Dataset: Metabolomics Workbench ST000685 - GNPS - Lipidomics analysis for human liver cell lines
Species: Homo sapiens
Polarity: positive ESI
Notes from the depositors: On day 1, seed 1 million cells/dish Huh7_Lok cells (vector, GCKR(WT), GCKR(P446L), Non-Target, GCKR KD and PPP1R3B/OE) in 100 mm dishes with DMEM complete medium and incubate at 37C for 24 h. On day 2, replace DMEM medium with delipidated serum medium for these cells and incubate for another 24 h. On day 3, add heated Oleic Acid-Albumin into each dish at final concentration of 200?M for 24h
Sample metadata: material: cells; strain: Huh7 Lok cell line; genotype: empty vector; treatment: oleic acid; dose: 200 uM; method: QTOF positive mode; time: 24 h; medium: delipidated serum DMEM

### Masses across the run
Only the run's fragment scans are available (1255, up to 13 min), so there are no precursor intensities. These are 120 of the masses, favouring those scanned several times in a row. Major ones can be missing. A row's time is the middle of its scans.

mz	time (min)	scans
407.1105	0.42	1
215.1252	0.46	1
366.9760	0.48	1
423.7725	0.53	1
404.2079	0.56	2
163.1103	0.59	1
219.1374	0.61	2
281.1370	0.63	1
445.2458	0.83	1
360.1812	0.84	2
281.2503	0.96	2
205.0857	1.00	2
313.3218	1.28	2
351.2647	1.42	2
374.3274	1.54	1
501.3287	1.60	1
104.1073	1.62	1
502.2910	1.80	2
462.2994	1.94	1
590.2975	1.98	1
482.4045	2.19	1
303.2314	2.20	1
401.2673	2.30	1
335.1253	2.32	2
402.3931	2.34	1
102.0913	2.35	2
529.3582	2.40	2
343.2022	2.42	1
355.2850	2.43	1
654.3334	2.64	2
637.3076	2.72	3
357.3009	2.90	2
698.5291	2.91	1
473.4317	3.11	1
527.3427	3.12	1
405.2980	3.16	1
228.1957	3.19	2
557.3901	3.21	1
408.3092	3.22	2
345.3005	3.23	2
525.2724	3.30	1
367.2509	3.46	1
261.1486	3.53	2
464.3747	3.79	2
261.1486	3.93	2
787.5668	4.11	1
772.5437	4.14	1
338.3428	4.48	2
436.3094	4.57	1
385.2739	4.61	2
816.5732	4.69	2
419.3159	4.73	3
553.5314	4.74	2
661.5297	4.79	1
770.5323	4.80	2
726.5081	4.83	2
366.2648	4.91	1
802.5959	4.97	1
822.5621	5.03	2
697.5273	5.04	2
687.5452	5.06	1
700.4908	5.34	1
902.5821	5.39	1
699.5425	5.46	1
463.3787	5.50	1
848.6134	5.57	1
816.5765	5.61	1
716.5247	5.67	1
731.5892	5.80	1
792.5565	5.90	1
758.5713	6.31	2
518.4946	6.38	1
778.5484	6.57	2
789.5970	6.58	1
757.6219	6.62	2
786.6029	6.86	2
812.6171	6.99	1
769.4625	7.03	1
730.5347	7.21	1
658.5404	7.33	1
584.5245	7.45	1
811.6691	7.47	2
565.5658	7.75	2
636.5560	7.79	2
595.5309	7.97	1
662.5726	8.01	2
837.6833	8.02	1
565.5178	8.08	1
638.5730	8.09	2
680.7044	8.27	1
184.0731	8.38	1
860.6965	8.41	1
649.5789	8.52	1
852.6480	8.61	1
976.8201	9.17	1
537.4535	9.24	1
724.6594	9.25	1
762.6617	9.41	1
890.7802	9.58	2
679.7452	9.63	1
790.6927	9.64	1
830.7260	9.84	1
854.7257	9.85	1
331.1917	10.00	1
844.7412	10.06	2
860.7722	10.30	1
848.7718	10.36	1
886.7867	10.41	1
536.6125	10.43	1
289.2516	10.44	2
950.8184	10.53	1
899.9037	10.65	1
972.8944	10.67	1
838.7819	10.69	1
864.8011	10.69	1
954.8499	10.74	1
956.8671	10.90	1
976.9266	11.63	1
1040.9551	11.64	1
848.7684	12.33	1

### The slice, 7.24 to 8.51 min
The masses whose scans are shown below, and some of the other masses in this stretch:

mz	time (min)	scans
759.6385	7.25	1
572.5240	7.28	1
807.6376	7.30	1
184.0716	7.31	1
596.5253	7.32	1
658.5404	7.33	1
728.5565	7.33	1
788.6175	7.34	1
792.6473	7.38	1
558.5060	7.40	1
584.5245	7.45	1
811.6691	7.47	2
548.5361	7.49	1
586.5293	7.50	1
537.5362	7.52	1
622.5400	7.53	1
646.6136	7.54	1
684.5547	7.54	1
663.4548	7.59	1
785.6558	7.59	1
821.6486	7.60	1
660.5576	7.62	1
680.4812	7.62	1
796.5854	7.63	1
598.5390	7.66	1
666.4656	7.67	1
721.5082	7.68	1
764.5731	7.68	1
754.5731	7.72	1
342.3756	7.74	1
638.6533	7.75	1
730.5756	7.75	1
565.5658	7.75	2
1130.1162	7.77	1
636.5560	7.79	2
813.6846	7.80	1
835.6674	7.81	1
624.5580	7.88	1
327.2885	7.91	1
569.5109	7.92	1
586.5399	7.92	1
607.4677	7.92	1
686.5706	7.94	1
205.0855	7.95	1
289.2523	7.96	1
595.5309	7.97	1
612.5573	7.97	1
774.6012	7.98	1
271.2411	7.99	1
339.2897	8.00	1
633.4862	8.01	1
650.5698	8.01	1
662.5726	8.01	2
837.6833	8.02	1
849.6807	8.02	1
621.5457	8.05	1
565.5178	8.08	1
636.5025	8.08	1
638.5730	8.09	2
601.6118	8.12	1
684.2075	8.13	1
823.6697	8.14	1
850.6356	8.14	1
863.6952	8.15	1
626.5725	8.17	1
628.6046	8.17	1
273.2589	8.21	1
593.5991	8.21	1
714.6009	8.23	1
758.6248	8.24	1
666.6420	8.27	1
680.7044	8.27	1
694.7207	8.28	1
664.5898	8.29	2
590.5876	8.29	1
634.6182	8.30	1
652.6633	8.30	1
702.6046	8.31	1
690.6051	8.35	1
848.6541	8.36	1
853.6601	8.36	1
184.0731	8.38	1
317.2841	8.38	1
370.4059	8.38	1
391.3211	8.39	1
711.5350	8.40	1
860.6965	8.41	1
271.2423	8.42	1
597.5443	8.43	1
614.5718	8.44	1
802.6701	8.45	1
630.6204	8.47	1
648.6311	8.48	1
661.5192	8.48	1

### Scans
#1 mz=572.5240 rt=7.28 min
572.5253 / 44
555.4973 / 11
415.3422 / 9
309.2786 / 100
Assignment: Likely formula C34H66O5 ([M+NH4]+, ion C34H70NO5+). Class: Fatty Acyls.
Ranked candidates for C34H66O5 [M+NH4]+: CCCCCCCCC=CCCCCCCCC(=O)OCCOCCOCCOCCCCCCCCCC (in silico), p=20%; something else, p=80%
Peaks: 309.2786 C20H37O2+; 415.3422 C24H47O5+; 555.4973 C34H67O5+ (NH3 lost); 572.5253 precursor

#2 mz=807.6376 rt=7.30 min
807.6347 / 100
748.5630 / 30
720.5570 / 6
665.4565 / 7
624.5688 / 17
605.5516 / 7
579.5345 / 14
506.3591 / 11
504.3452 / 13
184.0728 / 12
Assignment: Probably SM 40:2;O2, C45H89N2O6P, as [M+Na]+. This scan alone may not settle the call.
Peaks: 748.5630 C42H80NNaO6P+ (C3H9N lost); 807.6347 precursor

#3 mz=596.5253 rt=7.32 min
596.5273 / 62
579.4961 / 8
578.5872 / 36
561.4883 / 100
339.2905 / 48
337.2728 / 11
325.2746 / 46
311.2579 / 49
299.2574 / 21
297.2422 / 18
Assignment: diacylglycerol; DG 33:2; C36H66O5; [M+NH4]+.
Peaks: 297.2422 C18H33O3+; 299.2574 C18H35O3+; 311.2579 C19H35O3+; 325.2746 C20H37O3+; 337.2728 C21H37O3+; 339.2905 C21H39O3+; 561.4883 C36H65O4+ (H2O + NH3 lost); 579.4961 C36H67O5+ (NH3 lost); 596.5273 precursor

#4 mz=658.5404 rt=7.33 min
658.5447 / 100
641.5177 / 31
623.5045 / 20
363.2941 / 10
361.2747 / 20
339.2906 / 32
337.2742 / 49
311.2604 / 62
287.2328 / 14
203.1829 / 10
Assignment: Composition C41H72NO5+; not identified further. Class: Glycerolipids.
Peaks: 311.2604 C22H33N+•; 337.2742 C21H37O3+; 339.2906 C21H39O3+; 361.2747 C23H37O3+; 623.5045 C41H67O4+ (H2O + NH3 lost); 658.5447 precursor

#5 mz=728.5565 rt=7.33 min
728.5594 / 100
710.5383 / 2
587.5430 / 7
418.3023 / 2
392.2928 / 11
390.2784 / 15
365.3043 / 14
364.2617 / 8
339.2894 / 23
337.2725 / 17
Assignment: Likely formula C41H78NO7P ([M+H]+, ion C41H79NO7P+). Class: Glycerophospholipids.
Peaks: 337.2725 C21H37O3+; 339.2894 C21H39O3+; 365.3043 C23H41O3+; 587.5430 C39H71O3+; 728.5594 precursor

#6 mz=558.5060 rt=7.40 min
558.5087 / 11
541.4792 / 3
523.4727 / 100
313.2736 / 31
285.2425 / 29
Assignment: Best ion formula, uncertain: C33H68NO5+.
Peaks: 285.2425 C17H33O3+; 313.2736 C19H37O3+; 523.4727 C33H63O4+ (H2O + NH3 lost); 558.5087 precursor

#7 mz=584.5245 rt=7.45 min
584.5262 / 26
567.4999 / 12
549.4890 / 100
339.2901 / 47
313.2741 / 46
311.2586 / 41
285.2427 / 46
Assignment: Lipid: DG 32:1 (C35H66O5, [M+NH4]+).
Peaks: 285.2427 C17H33O3+; 311.2586 C19H35O3+; 313.2741 C19H37O3+; 339.2901 C21H39O3+; 549.4890 C35H65O4+ (H2O + NH3 lost); 567.4999 C35H67O5+ (NH3 lost); 584.5262 precursor

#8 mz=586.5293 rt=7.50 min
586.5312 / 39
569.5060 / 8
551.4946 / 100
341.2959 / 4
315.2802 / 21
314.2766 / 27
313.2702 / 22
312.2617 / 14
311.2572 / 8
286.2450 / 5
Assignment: Ranked ion formulas (unconfirmed): C37H68N3O2+, score 0.67. If C37H68N3O2+: assigned ions: 569.5060 C37H65N2O2+, 551.4946 C37H63N2O+, 341.2959 C23H37N2+, 315.2802 C21H35N2+.

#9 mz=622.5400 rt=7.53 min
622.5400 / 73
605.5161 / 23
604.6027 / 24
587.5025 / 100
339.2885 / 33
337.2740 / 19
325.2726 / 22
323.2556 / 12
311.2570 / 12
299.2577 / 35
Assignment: Level 3: DG 35:3 | C38H68O5 | [M+NH4]+.
Peaks: 299.2577 C18H35O3+; 311.2570 C19H35O3+; 323.2556 C20H35O3+; 325.2726 C20H37O3+; 337.2740 C21H37O3+; 339.2885 C21H39O3+; 587.5025 C38H67O4+ (H2O + NH3 lost); 605.5161 C38H69O5+ (NH3 lost); 622.5400 precursor

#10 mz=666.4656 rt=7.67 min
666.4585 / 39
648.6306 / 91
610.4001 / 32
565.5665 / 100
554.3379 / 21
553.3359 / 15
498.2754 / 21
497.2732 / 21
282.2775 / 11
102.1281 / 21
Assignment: Mass differences fit C4H8 to 610.4001. Low-mass fragments fit 102.1281 C6H16N+.

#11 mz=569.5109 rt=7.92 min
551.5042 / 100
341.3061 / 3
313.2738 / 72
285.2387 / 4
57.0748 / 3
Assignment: Best ion formula, uncertain: C35H69O5+.
Peaks: 313.2738 C19H37O3+; 551.5042 C35H67O4+ (H2O lost)

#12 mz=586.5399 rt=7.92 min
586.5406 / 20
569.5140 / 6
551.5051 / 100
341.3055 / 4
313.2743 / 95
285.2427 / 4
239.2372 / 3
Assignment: Level 3: DG 16:0_16:0 | C35H68O5 | [M+NH4]+.
Peaks: 313.2743 C19H37O3+; 551.5051 C35H67O4+ (H2O + NH3 lost); 569.5140 C35H69O5+ (NH3 lost); 586.5406 precursor

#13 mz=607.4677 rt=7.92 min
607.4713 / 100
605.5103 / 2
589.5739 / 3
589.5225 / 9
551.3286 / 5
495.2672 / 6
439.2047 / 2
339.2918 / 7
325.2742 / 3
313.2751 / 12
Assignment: Elutes with scan 12, and together they fit one molecule, C35H68O5, as [M+NH4]+ there and [M+K]+ here. That would make the ion C35H68KO5+.

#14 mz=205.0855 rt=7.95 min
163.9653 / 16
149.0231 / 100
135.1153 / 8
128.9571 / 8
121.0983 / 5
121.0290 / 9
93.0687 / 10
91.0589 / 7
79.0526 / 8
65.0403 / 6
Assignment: Likely formula C12H12O3 ([M+H]+, ion C12H13O3+).
Peaks: 93.0687 C7H9+; 121.0290 C7H5O2+ (C5H8O lost); 149.0231 C8H5O3+ (C4H8 lost)

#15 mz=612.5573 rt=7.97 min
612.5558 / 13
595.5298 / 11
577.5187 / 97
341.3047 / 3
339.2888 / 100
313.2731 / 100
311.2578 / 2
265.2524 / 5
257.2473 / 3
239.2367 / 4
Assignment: Level 3: DG 16:0_18:1 | C37H70O5 | [M+NH4]+.
Peaks: 239.2367 C16H31O+; 265.2524 C18H33O+; 313.2731 C19H37O3+; 339.2888 C21H39O3+; 577.5187 C37H69O4+ (H2O + NH3 lost); 595.5298 C37H71O5+ (NH3 lost); 612.5558 precursor

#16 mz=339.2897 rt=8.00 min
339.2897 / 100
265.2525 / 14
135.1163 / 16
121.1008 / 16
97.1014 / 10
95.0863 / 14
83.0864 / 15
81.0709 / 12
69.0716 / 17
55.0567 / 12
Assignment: Composition C21H39O3+; not identified further. Class: Glycerolipids. Possibly formed in the source.
Peaks: 81.0709 C6H9+; 83.0864 C6H11+; 95.0863 C7H11+; 97.1014 C7H13+; 121.1008 C9H13+; 135.1163 C10H15+; 265.2525 C18H33O+ (C3H6O2 lost); 339.2897 precursor

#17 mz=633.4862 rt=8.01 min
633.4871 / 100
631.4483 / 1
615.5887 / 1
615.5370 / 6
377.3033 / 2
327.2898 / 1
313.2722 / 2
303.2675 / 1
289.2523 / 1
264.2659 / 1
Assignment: Appears at about the same time as scan 15, and the two masses fit one molecule, C37H70O5, as [M+NH4]+ there and [M+K]+ here. That would make the ion C37H70KO5+.

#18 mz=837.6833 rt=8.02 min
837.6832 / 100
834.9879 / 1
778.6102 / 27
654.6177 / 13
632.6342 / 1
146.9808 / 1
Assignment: Probably SM 42:1;O2, C47H95N2O6P, as [M+Na]+.
Peaks: 778.6102 C44H86NNaO6P+ (C3H9N lost); 837.6832 precursor

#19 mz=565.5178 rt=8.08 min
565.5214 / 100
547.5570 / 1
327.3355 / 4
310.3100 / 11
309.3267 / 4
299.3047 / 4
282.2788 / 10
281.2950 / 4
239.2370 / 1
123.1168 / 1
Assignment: Low-mass fragments fit 123.1168 C9H15+.

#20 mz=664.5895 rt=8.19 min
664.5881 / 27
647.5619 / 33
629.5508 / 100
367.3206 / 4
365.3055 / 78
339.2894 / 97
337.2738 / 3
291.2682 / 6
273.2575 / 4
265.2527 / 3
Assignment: Lipid: DG 18:1_20:2 (C41H74O5, [M+NH4]+).
Peaks: 291.2682 C20H35O+; 339.2894 C21H39O3+; 365.3055 C23H41O3+; 629.5508 C41H73O4+ (H2O + NH3 lost); 647.5619 C41H75O5+ (NH3 lost); 664.5881 precursor

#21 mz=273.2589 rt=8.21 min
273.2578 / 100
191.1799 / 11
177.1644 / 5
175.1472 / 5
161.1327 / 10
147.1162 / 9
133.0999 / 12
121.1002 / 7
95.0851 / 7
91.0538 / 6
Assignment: Composition C20H33+; not identified further.
Peaks: 91.0538 C7H7+; 95.0851 C7H11+; 121.1002 C9H13+; 133.0999 C10H13+; 147.1162 C11H15+; 161.1327 C12H17+; 175.1472 C13H19+ (C7H14 lost); 177.1644 C13H21+ (C7H12 lost); 191.1799 C14H23+ (C6H10 lost); 273.2578 precursor

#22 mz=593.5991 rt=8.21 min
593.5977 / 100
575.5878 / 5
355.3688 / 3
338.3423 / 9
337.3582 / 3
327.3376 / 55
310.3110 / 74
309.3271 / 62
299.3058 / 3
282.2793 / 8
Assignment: Composition C38H77N2O2+; not identified further. Class: Fatty Acyls.
Peaks: 282.2793 C18H36NO+; 299.3058 C18H39N2O+; 309.3271 C20H41N2+; 310.3110 C20H40NO+; 327.3376 C20H43N2O+; 337.3582 C22H45N2+; 338.3423 C22H44NO+; 355.3688 C22H47N2O+; 575.5878 C38H75N2O+ (H2O lost); 593.5977 precursor

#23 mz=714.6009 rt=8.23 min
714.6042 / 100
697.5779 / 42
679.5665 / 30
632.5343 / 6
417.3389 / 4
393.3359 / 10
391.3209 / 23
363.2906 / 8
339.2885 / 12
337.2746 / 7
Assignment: Level 3: DG 42:6 | C45H76O5 | [M+NH4]+.
Peaks: 337.2746 C21H37O3+; 339.2885 C21H39O3+; 363.2906 C23H39O3+; 391.3209 C25H43O3+; 393.3359 C25H45O3+; 632.5343 C40H72O5+•; 679.5665 C45H75O4+ (H2O + NH3 lost); 697.5779 C45H77O5+ (NH3 lost); 714.6042 precursor

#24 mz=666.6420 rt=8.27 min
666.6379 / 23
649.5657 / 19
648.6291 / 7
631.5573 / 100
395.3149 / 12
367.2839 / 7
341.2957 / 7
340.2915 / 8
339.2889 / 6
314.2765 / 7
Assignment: Composition C42H84NO4+; not identified further. This scan alone may not settle the call. Much of the strong signal is not assigned to this ion.

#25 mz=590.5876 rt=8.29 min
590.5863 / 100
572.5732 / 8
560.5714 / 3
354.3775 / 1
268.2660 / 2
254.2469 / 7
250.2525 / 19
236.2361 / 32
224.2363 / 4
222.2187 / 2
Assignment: Composition C39H76NO2+; not identified further. Class: Sphingolipids.
Peaks: 224.2363 C15H30N+; 236.2361 C16H30N+; 250.2525 C17H32N+; 254.2469 C16H32NO+; 572.5732 C39H74NO+ (H2O lost); 590.5863 precursor

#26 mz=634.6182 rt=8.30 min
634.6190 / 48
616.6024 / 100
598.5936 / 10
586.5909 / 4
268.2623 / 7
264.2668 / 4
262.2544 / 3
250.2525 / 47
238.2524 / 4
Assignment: Likely formula C41H79NO3 ([M+H]+, ion C41H80NO3+). Class: Sphingolipids.
Peaks: 250.2525 C17H32N+; 264.2668 C18H34N+; 268.2623 C17H34NO+; 598.5936 C41H76NO+ (2 H2O lost); 616.6024 C41H78NO2+ (H2O lost); 634.6190 precursor

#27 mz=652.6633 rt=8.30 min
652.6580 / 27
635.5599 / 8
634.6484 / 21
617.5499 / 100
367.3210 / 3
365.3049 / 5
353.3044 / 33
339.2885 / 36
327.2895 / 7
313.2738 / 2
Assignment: Best ion formula, uncertain: C42H86NO3+.

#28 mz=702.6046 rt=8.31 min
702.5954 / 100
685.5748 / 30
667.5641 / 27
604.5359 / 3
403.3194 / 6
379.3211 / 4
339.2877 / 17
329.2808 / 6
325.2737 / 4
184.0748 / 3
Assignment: [M+NH4]+ of DG 18:1_23:4, C44H76O5 (rule-based lipid annotation). Chain lengths come from the fragments; sn-positions and double-bond positions are open.
Peaks: 325.2737 C20H37O3+; 339.2877 C21H39O3+; 379.3211 C24H43O3+; 403.3194 C26H43O3+; 667.5641 C44H75O4+ (H2O + NH3 lost); 685.5748 C44H77O5+ (NH3 lost); 702.5954 precursor

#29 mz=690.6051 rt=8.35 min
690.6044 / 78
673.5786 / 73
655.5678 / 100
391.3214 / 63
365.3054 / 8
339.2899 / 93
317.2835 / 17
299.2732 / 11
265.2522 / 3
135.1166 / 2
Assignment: DG 18:1_22:3, C43H76O5, [M+NH4]+; diacylglycerol by its class-specific fragments.
Peaks: 299.2732 C22H35+; 317.2835 C22H37O+; 339.2899 C21H39O3+; 365.3054 C23H41O3+; 391.3214 C25H43O3+; 655.5678 C43H75O4+ (H2O + NH3 lost); 673.5786 C43H77O5+ (NH3 lost); 690.6044 precursor

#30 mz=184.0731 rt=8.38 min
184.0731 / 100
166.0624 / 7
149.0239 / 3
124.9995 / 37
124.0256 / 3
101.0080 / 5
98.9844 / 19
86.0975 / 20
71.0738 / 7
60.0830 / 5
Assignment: Composition C5H15NO4P+; not identified further.
Peaks: 98.9844 H4O4P+ (C5H11N lost); 124.9995 C2H6O4P+ (C3H9N lost); 166.0624 C5H13NO3P+ (H2O lost); 184.0731 precursor

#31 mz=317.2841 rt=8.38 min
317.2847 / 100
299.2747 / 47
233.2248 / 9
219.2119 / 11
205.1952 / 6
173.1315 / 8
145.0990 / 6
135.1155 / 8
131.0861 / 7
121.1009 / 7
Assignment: Composition C22H37O+; not identified further. Class: Fatty Acyls.
Peaks: 121.1009 C9H13+; 131.0861 C10H11+; 135.1155 C10H15+; 173.1315 C13H17+; 205.1952 C15H25+; 219.2119 C16H27+ (C6H10O lost); 233.2248 C17H29+ (C5H8O lost); 299.2747 C22H35+ (H2O lost); 317.2847 precursor

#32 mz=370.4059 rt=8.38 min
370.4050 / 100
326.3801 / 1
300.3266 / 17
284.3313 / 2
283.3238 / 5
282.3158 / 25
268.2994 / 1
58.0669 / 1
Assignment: Composition C24H52NO+; not identified further. Class: Organonitrogen compounds.
Peaks: 282.3158 C19H40N+ (C5H12O lost); 284.3313 C19H42N+ (C5H10O lost); 300.3266 C19H42NO+ (C5H10 lost); 370.4050 precursor

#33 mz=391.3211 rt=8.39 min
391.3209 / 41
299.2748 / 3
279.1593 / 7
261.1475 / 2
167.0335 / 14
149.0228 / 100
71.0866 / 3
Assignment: Likely formula C25H42O3 ([M+H]+, ion C25H43O3+).

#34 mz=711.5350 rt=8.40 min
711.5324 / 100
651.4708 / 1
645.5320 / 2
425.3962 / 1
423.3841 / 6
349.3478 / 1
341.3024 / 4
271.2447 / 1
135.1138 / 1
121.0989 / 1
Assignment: Comes out with scan 29, and together they fit one molecule, C43H76O5, as [M+NH4]+ there and [M+K]+ here. So this ion is probably C43H76KO5+.
Peaks: 341.3024 C21H41O3+; 349.3478 C24H45O+; 423.3841 C27H51O3+; 425.3962 C27H53O3+; 651.4708 C40H68KO4+ (C3H8O lost); 711.5324 precursor

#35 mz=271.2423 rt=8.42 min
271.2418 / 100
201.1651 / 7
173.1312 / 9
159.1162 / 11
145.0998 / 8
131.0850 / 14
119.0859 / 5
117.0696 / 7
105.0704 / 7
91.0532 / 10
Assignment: Composition C20H31+; not identified further.
Peaks: 91.0532 C7H7+; 105.0704 C8H9+; 117.0696 C9H9+; 119.0859 C9H11+; 131.0850 C10H11+; 145.0998 C11H13+; 159.1162 C12H15+; 173.1312 C13H17+ (C7H14 lost); 271.2418 precursor

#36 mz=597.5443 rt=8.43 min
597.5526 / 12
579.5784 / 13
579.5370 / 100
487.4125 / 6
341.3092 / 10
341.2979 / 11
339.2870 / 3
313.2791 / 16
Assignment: Best ion formula, uncertain: C37H73O5+.
Peaks: 579.5370 C37H71O4+ (H2O lost)

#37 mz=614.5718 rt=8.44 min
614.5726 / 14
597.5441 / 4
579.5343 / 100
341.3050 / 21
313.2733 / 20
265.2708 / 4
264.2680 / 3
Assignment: DG 16:0_18:0, C37H72O5, [M+NH4]+; diacylglycerol by its class-specific fragments.
Peaks: 313.2733 C19H37O3+; 341.3050 C21H41O3+; 579.5343 C37H71O4+ (H2O + NH3 lost); 597.5441 C37H73O5+ (NH3 lost); 614.5726 precursor

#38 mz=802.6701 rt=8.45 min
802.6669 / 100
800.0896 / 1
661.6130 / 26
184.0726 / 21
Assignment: Likely formula C46H92NO7P ([M+H]+, ion C46H93NO7P+). Class: Glycerophospholipids.
Peaks: 184.0726 C5H15NO4P+; 661.6130 C43H81O4+; 802.6669 precursor

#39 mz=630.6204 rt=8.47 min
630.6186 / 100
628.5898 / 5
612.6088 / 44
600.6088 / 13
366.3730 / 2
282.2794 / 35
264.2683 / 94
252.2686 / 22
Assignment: Composition C42H80NO2+; not identified further. Class: Sphingolipids.
Peaks: 252.2686 C17H34N+; 264.2683 C18H34N+; 282.2794 C18H36NO+; 600.6088 C41H78NO+ (CH2O lost); 612.6088 C42H78NO+ (H2O lost); 630.6186 precursor

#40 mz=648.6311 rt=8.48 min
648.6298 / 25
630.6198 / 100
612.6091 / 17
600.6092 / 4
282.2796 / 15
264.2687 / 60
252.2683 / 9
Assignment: [M+H]+ of Cer 18:1;O2/24:1, C42H81NO3 (rule-based lipid annotation).
Peaks: 252.2683 C17H34N+; 264.2687 C18H34N+; 282.2796 C18H36NO+; 600.6092 C41H78NO+ (CH4O2 lost); 612.6091 C42H78NO+ (2 H2O lost); 630.6198 C42H80NO2+ (H2O lost); 648.6298 precursor

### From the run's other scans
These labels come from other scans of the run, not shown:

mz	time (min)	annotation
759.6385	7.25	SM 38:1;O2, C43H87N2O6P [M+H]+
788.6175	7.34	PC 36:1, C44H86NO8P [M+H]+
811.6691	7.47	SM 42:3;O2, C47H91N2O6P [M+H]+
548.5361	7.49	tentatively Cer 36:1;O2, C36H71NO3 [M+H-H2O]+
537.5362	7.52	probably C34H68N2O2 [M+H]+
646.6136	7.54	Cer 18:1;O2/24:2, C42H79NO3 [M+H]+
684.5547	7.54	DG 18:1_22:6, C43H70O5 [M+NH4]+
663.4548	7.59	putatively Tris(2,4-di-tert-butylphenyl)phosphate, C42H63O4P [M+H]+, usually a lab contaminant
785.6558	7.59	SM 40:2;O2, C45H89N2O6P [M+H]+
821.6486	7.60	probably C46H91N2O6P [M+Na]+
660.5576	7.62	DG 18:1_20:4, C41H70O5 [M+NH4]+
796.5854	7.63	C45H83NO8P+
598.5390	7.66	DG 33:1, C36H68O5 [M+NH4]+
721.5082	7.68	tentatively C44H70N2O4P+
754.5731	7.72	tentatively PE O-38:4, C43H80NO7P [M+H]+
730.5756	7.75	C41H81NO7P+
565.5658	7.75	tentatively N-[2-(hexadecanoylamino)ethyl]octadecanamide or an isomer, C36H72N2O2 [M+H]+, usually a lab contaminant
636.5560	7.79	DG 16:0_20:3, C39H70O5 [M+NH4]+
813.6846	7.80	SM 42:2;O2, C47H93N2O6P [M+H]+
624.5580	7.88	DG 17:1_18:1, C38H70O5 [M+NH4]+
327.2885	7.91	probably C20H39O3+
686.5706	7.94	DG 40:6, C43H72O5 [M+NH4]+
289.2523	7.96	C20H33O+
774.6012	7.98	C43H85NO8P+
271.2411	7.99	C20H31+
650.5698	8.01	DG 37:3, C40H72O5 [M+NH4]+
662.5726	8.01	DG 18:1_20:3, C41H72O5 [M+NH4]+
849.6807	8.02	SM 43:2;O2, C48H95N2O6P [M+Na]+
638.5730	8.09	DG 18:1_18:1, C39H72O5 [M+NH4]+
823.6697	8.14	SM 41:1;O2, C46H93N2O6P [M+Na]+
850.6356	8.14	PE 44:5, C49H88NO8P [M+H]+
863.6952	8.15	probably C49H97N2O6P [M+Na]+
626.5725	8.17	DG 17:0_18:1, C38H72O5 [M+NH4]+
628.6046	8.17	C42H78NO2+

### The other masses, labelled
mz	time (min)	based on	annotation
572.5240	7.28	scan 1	probably C34H66O5 [M+NH4]+
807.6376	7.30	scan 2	likely SM 40:2;O2, C45H89N2O6P [M+Na]+
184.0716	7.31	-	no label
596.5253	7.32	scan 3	DG 33:2, C36H66O5 [M+NH4]+
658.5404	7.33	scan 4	C41H72NO5+
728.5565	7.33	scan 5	probably C41H78NO7P [M+H]+
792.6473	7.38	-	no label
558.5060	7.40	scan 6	tentatively C33H68NO5+
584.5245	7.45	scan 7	DG 32:1, C35H66O5 [M+NH4]+
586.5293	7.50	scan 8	no label
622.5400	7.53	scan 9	DG 35:3, C38H68O5 [M+NH4]+
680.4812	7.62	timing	probably [M+NH4]+ of the molecule that gives 663.4548 (putatively Tris(2,4-di-tert-butylphenyl)phosphate), usually a lab contaminant
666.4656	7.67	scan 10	no label
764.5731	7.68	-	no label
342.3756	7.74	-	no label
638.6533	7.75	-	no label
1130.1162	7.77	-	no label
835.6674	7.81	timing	probably [M+Na]+ of the molecule that gives 813.6846 (SM 42:2;O2)
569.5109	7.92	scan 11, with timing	probably [M+H]+ of the molecule that gives 586.5399 (DG 16:0_16:0)
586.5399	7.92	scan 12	DG 16:0_16:0, C35H68O5 [M+NH4]+
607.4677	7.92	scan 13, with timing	probably [M+K]+ of the molecule that gives 586.5399 (DG 16:0_16:0)
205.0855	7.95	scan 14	probably C12H12O3 [M+H]+
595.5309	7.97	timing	probably [M+H]+ of the molecule that gives 612.5573 (DG 16:0_18:1)
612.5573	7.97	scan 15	DG 16:0_18:1, C37H70O5 [M+NH4]+
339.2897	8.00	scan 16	C21H39O3+
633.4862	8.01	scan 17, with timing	probably [M+K]+ of the molecule that gives 612.5573 (DG 16:0_18:1)
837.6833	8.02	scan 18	likely SM 42:1;O2, C47H95N2O6P [M+Na]+
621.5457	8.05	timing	probably [M+H]+ of the molecule that gives 638.5730 (DG 18:1_18:1)
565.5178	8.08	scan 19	no label
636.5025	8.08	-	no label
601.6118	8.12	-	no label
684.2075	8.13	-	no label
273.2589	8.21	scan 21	C20H33+
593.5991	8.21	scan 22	C38H77N2O2+
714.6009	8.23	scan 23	DG 42:6, C45H76O5 [M+NH4]+
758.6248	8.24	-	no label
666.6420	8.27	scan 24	probably C42H84NO4+ (the spectrum may be mixed)
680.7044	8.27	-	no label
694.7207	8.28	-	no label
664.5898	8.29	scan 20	DG 18:1_20:2, C41H74O5 [M+NH4]+
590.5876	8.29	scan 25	C39H76NO2+
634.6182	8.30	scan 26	probably C41H79NO3 [M+H]+
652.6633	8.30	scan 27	tentatively C42H86NO3+
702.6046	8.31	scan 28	DG 18:1_23:4, C44H76O5 [M+NH4]+
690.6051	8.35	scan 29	DG 18:1_22:3, C43H76O5 [M+NH4]+
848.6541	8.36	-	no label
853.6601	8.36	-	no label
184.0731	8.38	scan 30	C5H15NO4P+
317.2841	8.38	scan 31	C22H37O+
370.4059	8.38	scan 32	C24H52NO+
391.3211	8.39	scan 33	probably C25H42O3 [M+H]+
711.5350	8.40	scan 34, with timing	probably [M+K]+ of the molecule that gives 690.6051 (DG 18:1_22:3)
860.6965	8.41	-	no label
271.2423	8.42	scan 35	C20H31+
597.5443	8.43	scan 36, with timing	probably [M+H]+ of the molecule that gives 614.5718 (DG 16:0_18:0)
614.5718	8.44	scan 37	DG 16:0_18:0, C37H72O5 [M+NH4]+
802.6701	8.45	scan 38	probably C46H92NO7P [M+H]+
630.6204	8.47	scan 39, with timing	probably [M+H-H2O]+ of the molecule that gives 648.6311 (Cer 18:1;O2/24:1)
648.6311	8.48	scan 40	Cer 18:1;O2/24:1, C42H81NO3 [M+H]+
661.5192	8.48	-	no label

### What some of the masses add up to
- At 7.59 min, 2 masses probably come from one molecule, putatively Tris(2,4-di-tert-butylphenyl)phosphate (C42H63O4P), usually a lab contaminant: 663.4548 [M+H]+ and 680.4812 [M+NH4]+.
- At 7.80 min, 2 masses probably come from one molecule, SM 42:2;O2 (C47H93N2O6P): 813.6846 [M+H]+ and 835.6674 [M+Na]+.
- At 7.92 min, 3 masses probably come from one molecule, DG 16:0_16:0 (C35H68O5): 586.5399 [M+NH4]+, 569.5109 [M+H]+ and 607.4677 [M+K]+.
- At 7.97 min, 3 masses probably come from one molecule, DG 16:0_18:1 (C37H70O5): 612.5573 [M+NH4]+, 595.5309 [M+H]+ and 633.4862 [M+K]+.
- At 8.09 min, 2 masses probably come from one molecule, DG 18:1_18:1 (C39H72O5): 638.5730 [M+NH4]+ and 621.5457 [M+H]+.
- At 8.35 min, 2 masses probably come from one molecule, DG 18:1_22:3 (C43H76O5): 690.6051 [M+NH4]+ and 711.5350 [M+K]+.
- At 8.44 min, 2 masses probably come from one molecule, DG 16:0_18:0 (C37H72O5): 614.5718 [M+NH4]+ and 597.5443 [M+H]+.
- At 8.48 min, 2 masses probably come from one molecule, Cer 18:1;O2/24:1 (C42H81NO3): 648.6311 [M+H]+ and 630.6204 [M+H-H2O]+.